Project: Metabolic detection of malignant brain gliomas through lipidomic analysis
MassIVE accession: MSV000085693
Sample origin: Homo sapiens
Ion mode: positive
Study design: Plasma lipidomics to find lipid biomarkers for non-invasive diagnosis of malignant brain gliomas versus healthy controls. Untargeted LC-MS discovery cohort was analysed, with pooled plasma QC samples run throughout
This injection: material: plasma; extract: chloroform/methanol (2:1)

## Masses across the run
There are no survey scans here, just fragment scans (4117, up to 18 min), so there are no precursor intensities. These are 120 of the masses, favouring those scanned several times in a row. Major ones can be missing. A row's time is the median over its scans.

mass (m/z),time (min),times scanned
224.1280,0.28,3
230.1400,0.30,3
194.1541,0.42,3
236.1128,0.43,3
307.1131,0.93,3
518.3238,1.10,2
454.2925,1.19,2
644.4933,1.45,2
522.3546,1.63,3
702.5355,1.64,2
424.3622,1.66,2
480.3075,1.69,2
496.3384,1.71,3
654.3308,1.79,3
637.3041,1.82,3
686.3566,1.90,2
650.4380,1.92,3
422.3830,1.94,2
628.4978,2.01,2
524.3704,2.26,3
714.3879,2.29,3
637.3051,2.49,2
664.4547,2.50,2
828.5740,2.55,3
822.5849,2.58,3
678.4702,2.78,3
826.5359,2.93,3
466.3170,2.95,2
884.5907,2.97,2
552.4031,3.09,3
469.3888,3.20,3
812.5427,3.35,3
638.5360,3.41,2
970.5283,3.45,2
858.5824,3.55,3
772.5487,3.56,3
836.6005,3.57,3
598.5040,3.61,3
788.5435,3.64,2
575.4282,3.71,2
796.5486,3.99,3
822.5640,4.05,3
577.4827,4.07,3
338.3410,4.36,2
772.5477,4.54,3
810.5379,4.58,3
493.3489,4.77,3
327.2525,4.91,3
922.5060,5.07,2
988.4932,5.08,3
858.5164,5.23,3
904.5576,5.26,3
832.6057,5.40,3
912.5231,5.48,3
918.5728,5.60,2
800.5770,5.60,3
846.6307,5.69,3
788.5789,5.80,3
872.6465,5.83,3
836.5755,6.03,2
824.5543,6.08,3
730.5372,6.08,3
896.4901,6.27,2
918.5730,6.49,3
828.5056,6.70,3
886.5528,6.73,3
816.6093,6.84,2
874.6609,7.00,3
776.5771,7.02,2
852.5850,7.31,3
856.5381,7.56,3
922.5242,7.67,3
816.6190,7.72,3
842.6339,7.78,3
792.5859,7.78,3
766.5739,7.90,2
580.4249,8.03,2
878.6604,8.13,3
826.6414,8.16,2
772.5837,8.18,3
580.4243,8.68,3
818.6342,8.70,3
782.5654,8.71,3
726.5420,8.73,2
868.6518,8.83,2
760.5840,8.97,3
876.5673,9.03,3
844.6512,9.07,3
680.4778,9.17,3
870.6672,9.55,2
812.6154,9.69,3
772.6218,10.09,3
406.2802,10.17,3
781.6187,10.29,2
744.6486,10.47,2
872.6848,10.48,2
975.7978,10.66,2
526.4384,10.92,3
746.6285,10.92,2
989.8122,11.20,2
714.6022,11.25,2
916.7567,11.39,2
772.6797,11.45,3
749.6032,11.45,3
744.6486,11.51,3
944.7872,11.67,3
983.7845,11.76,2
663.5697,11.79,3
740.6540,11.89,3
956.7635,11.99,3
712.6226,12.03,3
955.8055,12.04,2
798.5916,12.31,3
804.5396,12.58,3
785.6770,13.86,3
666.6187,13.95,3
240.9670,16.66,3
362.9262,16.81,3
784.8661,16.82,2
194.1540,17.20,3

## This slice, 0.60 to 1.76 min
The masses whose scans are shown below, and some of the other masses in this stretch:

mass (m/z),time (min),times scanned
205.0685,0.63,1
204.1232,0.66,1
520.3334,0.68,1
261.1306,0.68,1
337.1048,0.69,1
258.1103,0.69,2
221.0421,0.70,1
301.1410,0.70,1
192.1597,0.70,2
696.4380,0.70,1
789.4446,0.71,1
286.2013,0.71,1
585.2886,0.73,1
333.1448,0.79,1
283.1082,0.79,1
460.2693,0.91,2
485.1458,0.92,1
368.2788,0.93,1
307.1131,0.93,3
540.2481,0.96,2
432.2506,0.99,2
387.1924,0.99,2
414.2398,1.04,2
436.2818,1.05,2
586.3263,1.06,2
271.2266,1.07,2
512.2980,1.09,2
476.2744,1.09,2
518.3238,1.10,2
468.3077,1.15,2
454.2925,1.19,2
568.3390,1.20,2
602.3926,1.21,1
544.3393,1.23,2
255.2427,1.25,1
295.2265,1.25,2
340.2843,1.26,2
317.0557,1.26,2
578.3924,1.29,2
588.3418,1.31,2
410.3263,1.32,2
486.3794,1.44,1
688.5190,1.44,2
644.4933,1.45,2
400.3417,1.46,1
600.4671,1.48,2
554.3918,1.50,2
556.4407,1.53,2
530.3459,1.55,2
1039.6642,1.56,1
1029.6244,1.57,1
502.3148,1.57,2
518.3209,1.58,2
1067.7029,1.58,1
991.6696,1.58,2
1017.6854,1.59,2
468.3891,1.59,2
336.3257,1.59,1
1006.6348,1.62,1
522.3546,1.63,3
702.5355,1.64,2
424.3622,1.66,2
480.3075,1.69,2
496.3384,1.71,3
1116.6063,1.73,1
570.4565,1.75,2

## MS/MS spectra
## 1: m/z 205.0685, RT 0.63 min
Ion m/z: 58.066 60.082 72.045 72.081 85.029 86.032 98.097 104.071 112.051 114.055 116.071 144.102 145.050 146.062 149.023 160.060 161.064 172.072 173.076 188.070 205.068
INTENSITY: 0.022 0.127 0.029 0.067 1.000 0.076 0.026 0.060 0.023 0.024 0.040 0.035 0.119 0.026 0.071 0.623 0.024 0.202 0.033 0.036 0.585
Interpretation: [M+Na]+ of C6H14O6; probably Mannitol, OCC(O)C(O)C(O)C(O)CO or a near isomer. This scan alone may not settle the call. Estimated probability 0.87.
Assigned peaks:
m/z 85.029 C4H5O2+
m/z 145.050 C6H9O4+
m/z 205.068 precursor

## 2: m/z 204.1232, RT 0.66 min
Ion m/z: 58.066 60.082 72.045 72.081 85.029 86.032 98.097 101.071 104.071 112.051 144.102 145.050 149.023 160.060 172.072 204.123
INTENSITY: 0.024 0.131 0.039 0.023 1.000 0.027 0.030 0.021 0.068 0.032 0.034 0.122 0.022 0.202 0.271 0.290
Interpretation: Tentatively Acetylcarnitine, CC(=O)OC(CC(=O)O)C[N+](C)(C)C or a related isomer (C9H18NO4, [M]+). Estimated probability 0.55.
Assigned peaks:
m/z 60.082 C3H10N+ (C6H8O4 lost)
m/z 85.029 C4H5O2+ (C5H13NO2 lost)
m/z 104.071 C4H10NO2+ (C5H8O2 lost)
m/z 145.050 C6H9O4+ (C3H9N lost)
m/z 160.060 C6H10NO4+ (C3H8 lost)
m/z 204.123 precursor

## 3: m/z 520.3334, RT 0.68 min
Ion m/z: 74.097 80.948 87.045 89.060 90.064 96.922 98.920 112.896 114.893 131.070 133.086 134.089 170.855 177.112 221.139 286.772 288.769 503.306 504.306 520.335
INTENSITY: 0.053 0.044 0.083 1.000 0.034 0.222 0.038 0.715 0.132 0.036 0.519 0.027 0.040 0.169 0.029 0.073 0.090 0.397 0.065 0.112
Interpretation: [M+NH4]+ of C22H46O12; best candidate, uncertain: undecaethylene glycol, OCCOCCOCCOCCOCCOCCOCCOCCOCCOCCOCCO. Estimated probability 0.63.
Ranked candidates for C22H46O12 [M+NH4]+:
undecaethylene glycol, OCCOCCOCCOCCOCCOCCOCCOCCOCCOCCOCCO, p=0.63
something else, p=0.37
Assigned peaks:
m/z 87.045 C4H7O2+
m/z 89.060 C4H9O2+
m/z 133.086 C6H13O3+
m/z 177.112 C8H17O4+
m/z 503.306 C22H47O12+ (NH3 lost)
m/z 520.335 precursor

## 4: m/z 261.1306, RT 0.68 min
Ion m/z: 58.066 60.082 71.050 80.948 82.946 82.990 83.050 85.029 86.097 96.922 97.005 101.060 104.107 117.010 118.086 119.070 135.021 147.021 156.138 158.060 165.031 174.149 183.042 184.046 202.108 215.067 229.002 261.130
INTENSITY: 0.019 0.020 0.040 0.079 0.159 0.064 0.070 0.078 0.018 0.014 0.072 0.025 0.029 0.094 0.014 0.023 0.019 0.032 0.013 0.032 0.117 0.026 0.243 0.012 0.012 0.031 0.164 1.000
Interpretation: Fragments with one fitting formula: 119.070 C5H11O3+, 118.086 C5H12NO2+, 83.050 C5H7O+, 71.050 C4H7O+, 60.082 C3H10N+, 58.066 C3H8N+.

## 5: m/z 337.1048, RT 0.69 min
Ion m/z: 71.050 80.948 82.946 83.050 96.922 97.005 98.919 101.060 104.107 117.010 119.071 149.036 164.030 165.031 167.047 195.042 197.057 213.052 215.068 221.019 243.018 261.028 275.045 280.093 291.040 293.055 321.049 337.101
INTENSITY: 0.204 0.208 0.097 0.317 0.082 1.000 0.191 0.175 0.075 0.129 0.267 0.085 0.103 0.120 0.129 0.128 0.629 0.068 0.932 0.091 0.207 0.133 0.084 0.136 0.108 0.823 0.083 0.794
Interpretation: Fragments with one fitting formula: 119.071 C5H11O3+, 104.107 C5H14NO+, 101.060 C5H9O2+, 83.050 C5H7O+, 71.050 C4H7O+.

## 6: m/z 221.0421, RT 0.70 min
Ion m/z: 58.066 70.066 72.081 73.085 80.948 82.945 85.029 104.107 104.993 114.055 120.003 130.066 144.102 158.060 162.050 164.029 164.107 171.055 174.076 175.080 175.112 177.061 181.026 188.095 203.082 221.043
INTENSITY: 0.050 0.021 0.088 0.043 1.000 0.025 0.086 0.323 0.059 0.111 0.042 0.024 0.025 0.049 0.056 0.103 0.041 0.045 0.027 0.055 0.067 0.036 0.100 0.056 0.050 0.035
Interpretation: Comes out with scan 1, and together they fit one molecule, C6H14O6, as [M+Na]+ there and [M+K]+ here. Going by this scan only: Fragments with one fitting formula: 114.055 C5H8NO2+, 85.029 C4H5O2+.

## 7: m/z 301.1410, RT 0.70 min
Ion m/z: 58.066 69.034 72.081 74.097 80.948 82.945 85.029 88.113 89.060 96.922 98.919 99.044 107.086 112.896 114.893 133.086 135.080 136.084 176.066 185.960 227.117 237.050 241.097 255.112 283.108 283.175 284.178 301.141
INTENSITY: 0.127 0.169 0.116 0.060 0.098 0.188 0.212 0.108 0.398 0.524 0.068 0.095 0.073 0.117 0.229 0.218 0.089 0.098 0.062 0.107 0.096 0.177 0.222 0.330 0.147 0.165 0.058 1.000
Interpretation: Ion formula C16H22NaO4+; adduct and structure open. Another ion of the same compound would help confirm this. Much of the strong signal is not assigned to this ion.

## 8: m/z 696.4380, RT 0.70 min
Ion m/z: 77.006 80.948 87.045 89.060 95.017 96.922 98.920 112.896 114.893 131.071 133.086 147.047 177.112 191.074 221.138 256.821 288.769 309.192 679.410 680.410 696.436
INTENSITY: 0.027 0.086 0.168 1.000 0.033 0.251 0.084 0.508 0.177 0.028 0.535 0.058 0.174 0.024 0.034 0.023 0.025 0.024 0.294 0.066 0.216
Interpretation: [M+NH4]+ of C30H62O16, probably HO-PEG15-OH, OCCOCCOCCOCCOCCOCCOCCOCCOCCOCCOCCOCCOCCOCCOCCO. Estimated probability 0.85. Likely class: Organooxygen compounds.
Ranked candidates for C30H62O16 [M+NH4]+:
HO-PEG15-OH, OCCOCCOCCOCCOCCOCCOCCOCCOCCOCCOCCOCCOCCOCCOCCO, p=0.85
something else, p=0.15
Assigned peaks:
m/z 87.045 C4H7O2+
m/z 89.060 C4H9O2+ (piece *CCOCCO)
m/z 133.086 C6H13O3+ (piece *CCOCCOCCO)
m/z 696.436 precursor

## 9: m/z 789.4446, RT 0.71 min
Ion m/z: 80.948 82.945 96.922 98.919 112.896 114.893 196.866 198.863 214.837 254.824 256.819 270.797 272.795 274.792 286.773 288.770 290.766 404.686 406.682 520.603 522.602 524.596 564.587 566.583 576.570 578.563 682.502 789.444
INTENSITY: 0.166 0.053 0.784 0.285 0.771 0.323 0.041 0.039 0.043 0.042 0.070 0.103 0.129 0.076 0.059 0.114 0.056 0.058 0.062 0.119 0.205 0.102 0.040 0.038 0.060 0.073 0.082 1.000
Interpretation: Best ion formula, uncertain: C34H70NaO18+. Another ion of the same compound would help confirm this. Much of the strong signal is not assigned to this ion.

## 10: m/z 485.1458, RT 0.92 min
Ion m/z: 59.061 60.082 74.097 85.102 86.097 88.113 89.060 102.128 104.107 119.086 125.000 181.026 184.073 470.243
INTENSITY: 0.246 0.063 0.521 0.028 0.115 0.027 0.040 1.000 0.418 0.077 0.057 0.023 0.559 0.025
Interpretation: Fragments with one fitting formula: 119.086 C9H11+, 104.107 C5H14NO+, 102.128 C6H16N+, 86.097 C5H12N+, 74.097 C4H12N+, 60.082 C3H10N+, 59.061 C2H7N2+. Possible markers: 104.107 (choline).

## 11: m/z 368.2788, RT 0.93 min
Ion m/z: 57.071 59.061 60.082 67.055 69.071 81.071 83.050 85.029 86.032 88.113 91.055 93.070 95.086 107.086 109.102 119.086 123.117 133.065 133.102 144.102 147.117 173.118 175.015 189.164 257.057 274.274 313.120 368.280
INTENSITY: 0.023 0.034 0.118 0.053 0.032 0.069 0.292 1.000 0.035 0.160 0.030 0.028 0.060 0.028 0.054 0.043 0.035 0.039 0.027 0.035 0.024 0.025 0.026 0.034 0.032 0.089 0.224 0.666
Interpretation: Level 3: CAR 14:2 | C21H37NO4 | [M+H]+. Double-bond position and branching are not determined.
Assigned peaks:
m/z 60.082 C3H10N+
m/z 67.055 C5H7+
m/z 81.071 C6H9+
m/z 83.050 C5H7O+
m/z 85.029 C4H5O2+
m/z 88.113 C5H14N+
m/z 95.086 C7H11+
m/z 109.102 C8H13+
m/z 119.086 C9H11+
m/z 368.280 precursor

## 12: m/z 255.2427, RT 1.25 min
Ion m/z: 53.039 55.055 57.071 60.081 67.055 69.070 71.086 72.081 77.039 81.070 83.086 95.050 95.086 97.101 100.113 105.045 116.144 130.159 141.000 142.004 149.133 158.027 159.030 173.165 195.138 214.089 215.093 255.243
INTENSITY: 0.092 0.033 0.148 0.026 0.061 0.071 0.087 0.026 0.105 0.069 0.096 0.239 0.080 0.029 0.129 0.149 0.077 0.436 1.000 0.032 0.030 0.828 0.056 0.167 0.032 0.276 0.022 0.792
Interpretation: Fragments with one fitting formula: 130.159 C8H20N+, 116.144 C7H18N+, 100.113 C6H14N+, 95.086 C7H11+, 83.086 C6H11+, 81.070 C6H9+, 71.086 C5H11+, 69.070 C5H9+, 67.055 C5H7+, 57.071 C4H9+, 53.039 C4H5+.

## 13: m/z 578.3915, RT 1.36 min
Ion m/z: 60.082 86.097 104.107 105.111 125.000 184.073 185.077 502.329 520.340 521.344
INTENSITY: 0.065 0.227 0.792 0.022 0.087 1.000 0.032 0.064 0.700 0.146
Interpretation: Fragments with one fitting formula: 104.107 C5H14NO+, 86.097 C5H12N+, 60.082 C3H10N+. Possible markers: 104.107 (choline).

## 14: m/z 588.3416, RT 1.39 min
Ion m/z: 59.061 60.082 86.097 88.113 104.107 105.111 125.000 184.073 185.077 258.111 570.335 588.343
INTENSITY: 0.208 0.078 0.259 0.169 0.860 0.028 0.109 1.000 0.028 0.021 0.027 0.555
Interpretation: Fragments with one fitting formula: 104.107 C5H14NO+, 88.113 C5H14N+, 86.097 C5H12N+, 60.082 C3H10N+, 59.061 C2H7N2+. Possible markers: 104.107 (choline).

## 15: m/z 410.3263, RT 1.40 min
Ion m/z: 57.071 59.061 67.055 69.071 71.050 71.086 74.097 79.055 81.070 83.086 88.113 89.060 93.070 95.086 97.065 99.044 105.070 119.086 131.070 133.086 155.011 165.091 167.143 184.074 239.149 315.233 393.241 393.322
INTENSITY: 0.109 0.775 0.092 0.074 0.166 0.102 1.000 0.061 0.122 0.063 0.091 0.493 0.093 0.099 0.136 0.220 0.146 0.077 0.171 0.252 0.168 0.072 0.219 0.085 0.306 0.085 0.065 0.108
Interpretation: Best ion formula, uncertain: C24H44NO4+. Another ion of the same compound would help confirm this. Estimated probability 0.60.
Assigned peaks:
m/z 57.071 C4H9+
m/z 67.055 C5H7+
m/z 69.071 C5H9+
m/z 71.050 C4H7O+
m/z 71.086 C5H11+
m/z 74.097 C4H12N+
m/z 79.055 C6H7+
m/z 81.070 C6H9+
m/z 83.086 C6H11+
m/z 88.113 C5H14N+
m/z 93.070 C7H9+
m/z 95.086 C7H11+
m/z 97.065 C6H9O+
m/z 99.044 C5H7O2+
m/z 105.070 C8H9+
m/z 119.086 C9H11+
m/z 131.070 C6H11O3+
m/z 165.091 C10H13O2+
m/z 167.143 C11H19O+
m/z 315.233 C21H31O2+

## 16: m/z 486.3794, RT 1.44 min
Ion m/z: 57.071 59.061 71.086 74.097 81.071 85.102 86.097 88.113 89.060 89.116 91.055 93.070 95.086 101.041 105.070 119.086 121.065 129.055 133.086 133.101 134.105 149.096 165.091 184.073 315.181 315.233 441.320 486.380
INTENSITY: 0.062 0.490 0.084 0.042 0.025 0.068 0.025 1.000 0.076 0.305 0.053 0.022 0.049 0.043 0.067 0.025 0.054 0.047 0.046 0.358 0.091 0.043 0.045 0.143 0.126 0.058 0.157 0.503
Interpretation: Best ion formula, uncertain: C27H52NO6+. This scan alone may not settle the call. Estimated probability 0.79.
Assigned peaks:
m/z 57.071 C4H9+
m/z 71.086 C5H11+
m/z 85.102 C6H13+
m/z 91.055 C7H7+
m/z 95.086 C7H11+
m/z 105.070 C8H9+
m/z 121.065 C8H9O+
m/z 129.055 C6H9O3+
m/z 133.101 C10H13+
m/z 149.096 C10H13O+
m/z 165.091 C10H13O2+
m/z 315.181 C16H27O6+ (C11H25N lost)
m/z 486.380 precursor

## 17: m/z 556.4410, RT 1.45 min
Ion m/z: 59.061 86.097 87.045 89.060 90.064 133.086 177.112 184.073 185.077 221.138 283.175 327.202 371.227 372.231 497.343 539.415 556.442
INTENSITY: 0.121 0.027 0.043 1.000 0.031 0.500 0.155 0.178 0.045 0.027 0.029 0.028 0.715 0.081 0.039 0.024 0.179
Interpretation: [M+NH4]+ of C28H58O9; probably Octaethylene glycol monododecyl ether, CCCCCCCCCCCCOCCOCCOCCOCCOCCOCCOCCOCCO or a near isomer. Estimated probability 0.71.
Assigned peaks:
m/z 87.045 C4H7O2+
m/z 89.060 C4H9O2+
m/z 133.086 C6H13O3+
m/z 177.112 C8H17O4+
m/z 371.227 C16H35O9+ (C12H27N lost)
m/z 556.442 precursor

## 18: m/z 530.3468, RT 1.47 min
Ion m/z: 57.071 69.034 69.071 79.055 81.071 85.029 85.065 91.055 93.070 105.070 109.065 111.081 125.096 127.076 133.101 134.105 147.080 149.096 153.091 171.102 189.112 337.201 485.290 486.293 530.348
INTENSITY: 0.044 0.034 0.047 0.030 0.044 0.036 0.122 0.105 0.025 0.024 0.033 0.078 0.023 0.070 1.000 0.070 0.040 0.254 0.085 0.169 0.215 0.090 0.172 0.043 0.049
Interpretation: Likely formula C31H44O6 ([M+NH4]+, ion C31H48NO6+). Estimated probability 0.89.
Assigned peaks:
m/z 57.071 C4H9+
m/z 69.071 C5H9+
m/z 81.071 C6H9+
m/z 85.065 C5H9O+
m/z 91.055 C7H7+
m/z 111.081 C7H11O+
m/z 127.076 C7H11O2+
m/z 133.101 C10H13+
m/z 149.096 C10H13O+
m/z 153.091 C9H13O2+
m/z 171.102 C9H15O3+
m/z 189.112 C9H17O4+
m/z 337.201 C19H29O5+ (C12H19NO lost)
m/z 485.290 C29H41O6+ (C2H7N lost)
m/z 530.348 precursor

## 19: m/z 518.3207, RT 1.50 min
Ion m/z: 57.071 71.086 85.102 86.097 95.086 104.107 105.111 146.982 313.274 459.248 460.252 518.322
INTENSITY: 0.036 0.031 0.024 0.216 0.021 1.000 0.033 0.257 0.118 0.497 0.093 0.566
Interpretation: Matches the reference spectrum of LPC 16:0: C24H50NO7P, ion [M+Na]+. Branching and the place of the chain on the backbone are not determined.
Assigned peaks:
m/z 57.071 C4H9+
m/z 71.086 C5H11+
m/z 86.097 C5H12N+
m/z 95.086 C7H11+
m/z 104.107 C5H14NO+
m/z 146.982 C2H5NaO4P+
m/z 313.274 C19H37O3+
m/z 459.248 C21H41NaO7P+ (C3H9N lost)
m/z 518.322 precursor

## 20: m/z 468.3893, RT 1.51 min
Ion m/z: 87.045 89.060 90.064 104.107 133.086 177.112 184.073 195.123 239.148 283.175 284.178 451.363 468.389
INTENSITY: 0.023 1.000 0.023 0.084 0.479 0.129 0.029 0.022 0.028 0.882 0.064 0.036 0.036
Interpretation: Likely formula C24H50O7 ([M+NH4]+, ion C24H54NO7+). Estimated probability 0.83.
Ranked candidates for C24H50O7 [M+NH4]+:
Hexaethylene glycol monododecyl ether, CCCCCCCCCCCCOCCOCCOCCOCCOCCOCCO, p=0.38
CCCCCCCCCCC(C)OCCOCCOCCOCCOCCOCCO (in silico), p=0.05
something else, p=0.57
Assigned peaks:
m/z 283.175 C12H27O7+ (C12H27N lost)
m/z 468.389 precursor

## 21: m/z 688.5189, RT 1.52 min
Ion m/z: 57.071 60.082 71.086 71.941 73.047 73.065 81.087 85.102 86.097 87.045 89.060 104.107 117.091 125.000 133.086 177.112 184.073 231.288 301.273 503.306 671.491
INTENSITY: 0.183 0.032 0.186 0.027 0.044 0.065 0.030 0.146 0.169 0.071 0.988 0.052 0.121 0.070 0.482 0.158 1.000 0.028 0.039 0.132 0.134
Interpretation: Fragments with one fitting formula: 104.107 C5H14NO+, 89.060 C4H9O2+, 87.045 C4H7O2+, 86.097 C5H12N+, 85.102 C6H13+, 73.065 C4H9O+, 71.086 C5H11+, 57.071 C4H9+. Possible markers: 89.060 (polyethylene glycol unit).

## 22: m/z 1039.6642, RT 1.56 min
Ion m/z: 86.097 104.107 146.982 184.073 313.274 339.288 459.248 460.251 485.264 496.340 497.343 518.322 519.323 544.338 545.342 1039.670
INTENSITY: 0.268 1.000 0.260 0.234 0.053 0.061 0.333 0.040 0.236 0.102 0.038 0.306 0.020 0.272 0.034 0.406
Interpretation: Likely the lipid LPC 18:2 (C26H50NO7P, [2M+H]+). Another ion of the same compound would help confirm this. Estimated probability 0.76.
Assigned peaks:
m/z 86.097 C5H12N+
m/z 104.107 C5H14NO+
m/z 313.274 C19H37O3+
m/z 1039.670 precursor

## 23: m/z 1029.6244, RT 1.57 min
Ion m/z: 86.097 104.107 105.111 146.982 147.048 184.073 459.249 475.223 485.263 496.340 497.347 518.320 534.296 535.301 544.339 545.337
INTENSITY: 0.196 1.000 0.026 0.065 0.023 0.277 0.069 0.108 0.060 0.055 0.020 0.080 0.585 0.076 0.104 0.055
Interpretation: Appears at about the same time as scan 19, and the two masses fit one molecule, C24H50NO7P, as [M+Na]+ there and [2M+K]+ here. That would make the ion C48H100KN2O14P2+.
Assigned peaks:
m/z 86.097 C5H12N+
m/z 104.107 C5H14NO+

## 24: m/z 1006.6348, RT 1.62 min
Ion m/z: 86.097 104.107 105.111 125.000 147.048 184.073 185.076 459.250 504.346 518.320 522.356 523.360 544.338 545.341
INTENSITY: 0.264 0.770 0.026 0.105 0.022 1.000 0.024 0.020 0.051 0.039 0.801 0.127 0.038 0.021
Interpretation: Fragments with one fitting formula: 104.107 C5H14NO+, 86.097 C5H12N+. Possible markers: 104.107 (choline).

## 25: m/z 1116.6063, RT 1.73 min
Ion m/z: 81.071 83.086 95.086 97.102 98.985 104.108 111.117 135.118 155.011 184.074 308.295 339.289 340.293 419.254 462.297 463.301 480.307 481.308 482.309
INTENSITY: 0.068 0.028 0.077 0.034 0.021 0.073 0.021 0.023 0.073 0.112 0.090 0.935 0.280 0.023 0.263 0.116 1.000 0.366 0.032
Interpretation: Fragments with one fitting formula: 104.108 C5H14NO+, 95.086 C7H11+, 81.071 C6H9+.

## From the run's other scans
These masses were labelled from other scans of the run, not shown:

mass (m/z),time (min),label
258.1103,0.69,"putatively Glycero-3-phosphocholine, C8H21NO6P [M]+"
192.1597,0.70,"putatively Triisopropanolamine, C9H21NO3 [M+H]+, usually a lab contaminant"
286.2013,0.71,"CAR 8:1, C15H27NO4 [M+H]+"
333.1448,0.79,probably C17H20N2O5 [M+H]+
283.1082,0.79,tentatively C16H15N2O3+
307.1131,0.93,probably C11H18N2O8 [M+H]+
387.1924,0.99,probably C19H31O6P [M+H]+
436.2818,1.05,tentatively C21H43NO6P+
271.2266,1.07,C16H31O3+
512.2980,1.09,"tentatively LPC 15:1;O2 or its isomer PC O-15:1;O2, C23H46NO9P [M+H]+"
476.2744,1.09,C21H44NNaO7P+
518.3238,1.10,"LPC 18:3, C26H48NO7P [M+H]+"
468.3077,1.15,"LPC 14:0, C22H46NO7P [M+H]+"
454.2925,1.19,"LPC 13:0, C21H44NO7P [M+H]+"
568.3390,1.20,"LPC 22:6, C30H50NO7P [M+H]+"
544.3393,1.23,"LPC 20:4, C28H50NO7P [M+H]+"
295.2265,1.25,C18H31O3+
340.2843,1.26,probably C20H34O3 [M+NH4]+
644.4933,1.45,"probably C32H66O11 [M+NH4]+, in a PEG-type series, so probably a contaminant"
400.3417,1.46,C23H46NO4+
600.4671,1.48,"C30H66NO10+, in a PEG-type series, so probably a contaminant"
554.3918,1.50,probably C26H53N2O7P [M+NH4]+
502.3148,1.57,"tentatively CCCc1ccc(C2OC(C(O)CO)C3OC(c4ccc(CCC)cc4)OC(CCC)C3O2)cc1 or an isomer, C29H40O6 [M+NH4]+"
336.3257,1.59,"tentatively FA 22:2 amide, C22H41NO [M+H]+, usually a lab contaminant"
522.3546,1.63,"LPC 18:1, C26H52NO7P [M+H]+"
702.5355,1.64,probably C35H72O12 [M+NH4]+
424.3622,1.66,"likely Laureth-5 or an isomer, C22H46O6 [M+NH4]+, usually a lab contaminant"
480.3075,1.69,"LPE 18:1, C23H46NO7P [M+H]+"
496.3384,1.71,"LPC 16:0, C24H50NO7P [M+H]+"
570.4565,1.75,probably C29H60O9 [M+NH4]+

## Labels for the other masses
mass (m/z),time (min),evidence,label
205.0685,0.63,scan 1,"likely Mannitol or an isomer, C6H14O6 [M+Na]+"
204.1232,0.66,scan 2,"tentatively Acetylcarnitine or an isomer, C9H18NO4 [M]+"
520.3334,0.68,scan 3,"tentatively undecaethylene glycol, C22H46O12 [M+NH4]+, usually a lab contaminant"
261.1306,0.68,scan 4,unknown
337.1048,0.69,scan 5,unknown
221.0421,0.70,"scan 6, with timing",probably [M+K]+ of the molecule that gives 205.0685 (likely Mannitol or an isomer)
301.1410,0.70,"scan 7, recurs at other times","probably C16H22NaO4+ (the spectrum may be mixed) (perhaps background, or a peak's tail)"
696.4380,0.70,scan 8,"likely HO-PEG15-OH, C30H62O16 [M+NH4]+, usually a lab contaminant"
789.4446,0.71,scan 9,tentatively C34H70NaO18+ (the spectrum may be mixed)
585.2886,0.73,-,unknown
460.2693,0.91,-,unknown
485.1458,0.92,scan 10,unknown
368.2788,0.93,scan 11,"CAR 14:2, C21H37NO4 [M+H]+"
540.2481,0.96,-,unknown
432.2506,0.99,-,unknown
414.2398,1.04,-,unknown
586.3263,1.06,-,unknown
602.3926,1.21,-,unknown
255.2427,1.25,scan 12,unknown
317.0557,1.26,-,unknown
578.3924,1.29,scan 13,unknown
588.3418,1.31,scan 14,unknown
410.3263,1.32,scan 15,tentatively C24H44NO4+
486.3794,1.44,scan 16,tentatively C27H52NO6+
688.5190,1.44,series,"likely a PEG-type polymer or detergent, one of a series with steps of C2H4O"
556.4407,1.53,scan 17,"likely Octaethylene glycol monododecyl ether or an isomer, C28H58O9 [M+NH4]+, usually a lab contaminant"
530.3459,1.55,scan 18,probably C31H44O6 [M+NH4]+
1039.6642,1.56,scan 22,"likely LPC 18:2, C26H50NO7P [2M+H]+"
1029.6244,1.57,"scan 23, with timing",probably [2M+K]+ of the molecule that gives 518.3209 (putatively LPC 16:0)
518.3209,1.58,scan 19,"putatively LPC 16:0, C24H50NO7P [M+Na]+"
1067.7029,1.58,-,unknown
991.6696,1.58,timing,probably [2M+H]+ of the molecule that gives 518.3209 (putatively LPC 16:0)
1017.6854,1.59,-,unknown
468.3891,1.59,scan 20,"probably C24H50O7 [M+NH4]+, in a PEG-type series, so probably a contaminant"
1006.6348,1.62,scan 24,unknown
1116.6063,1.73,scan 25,unknown

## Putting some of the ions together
- At 0.63 min, 2 masses probably come from one molecule, likely Mannitol or an isomer (C6H14O6): 205.0685 [M+Na]+ and 221.0421 [M+K]+.
- At 1.58 min, 3 masses probably come from one molecule, putatively LPC 16:0 (C24H50NO7P): 518.3209 [M+Na]+, 991.6696 [2M+H]+ and 1029.6244 [2M+K]+.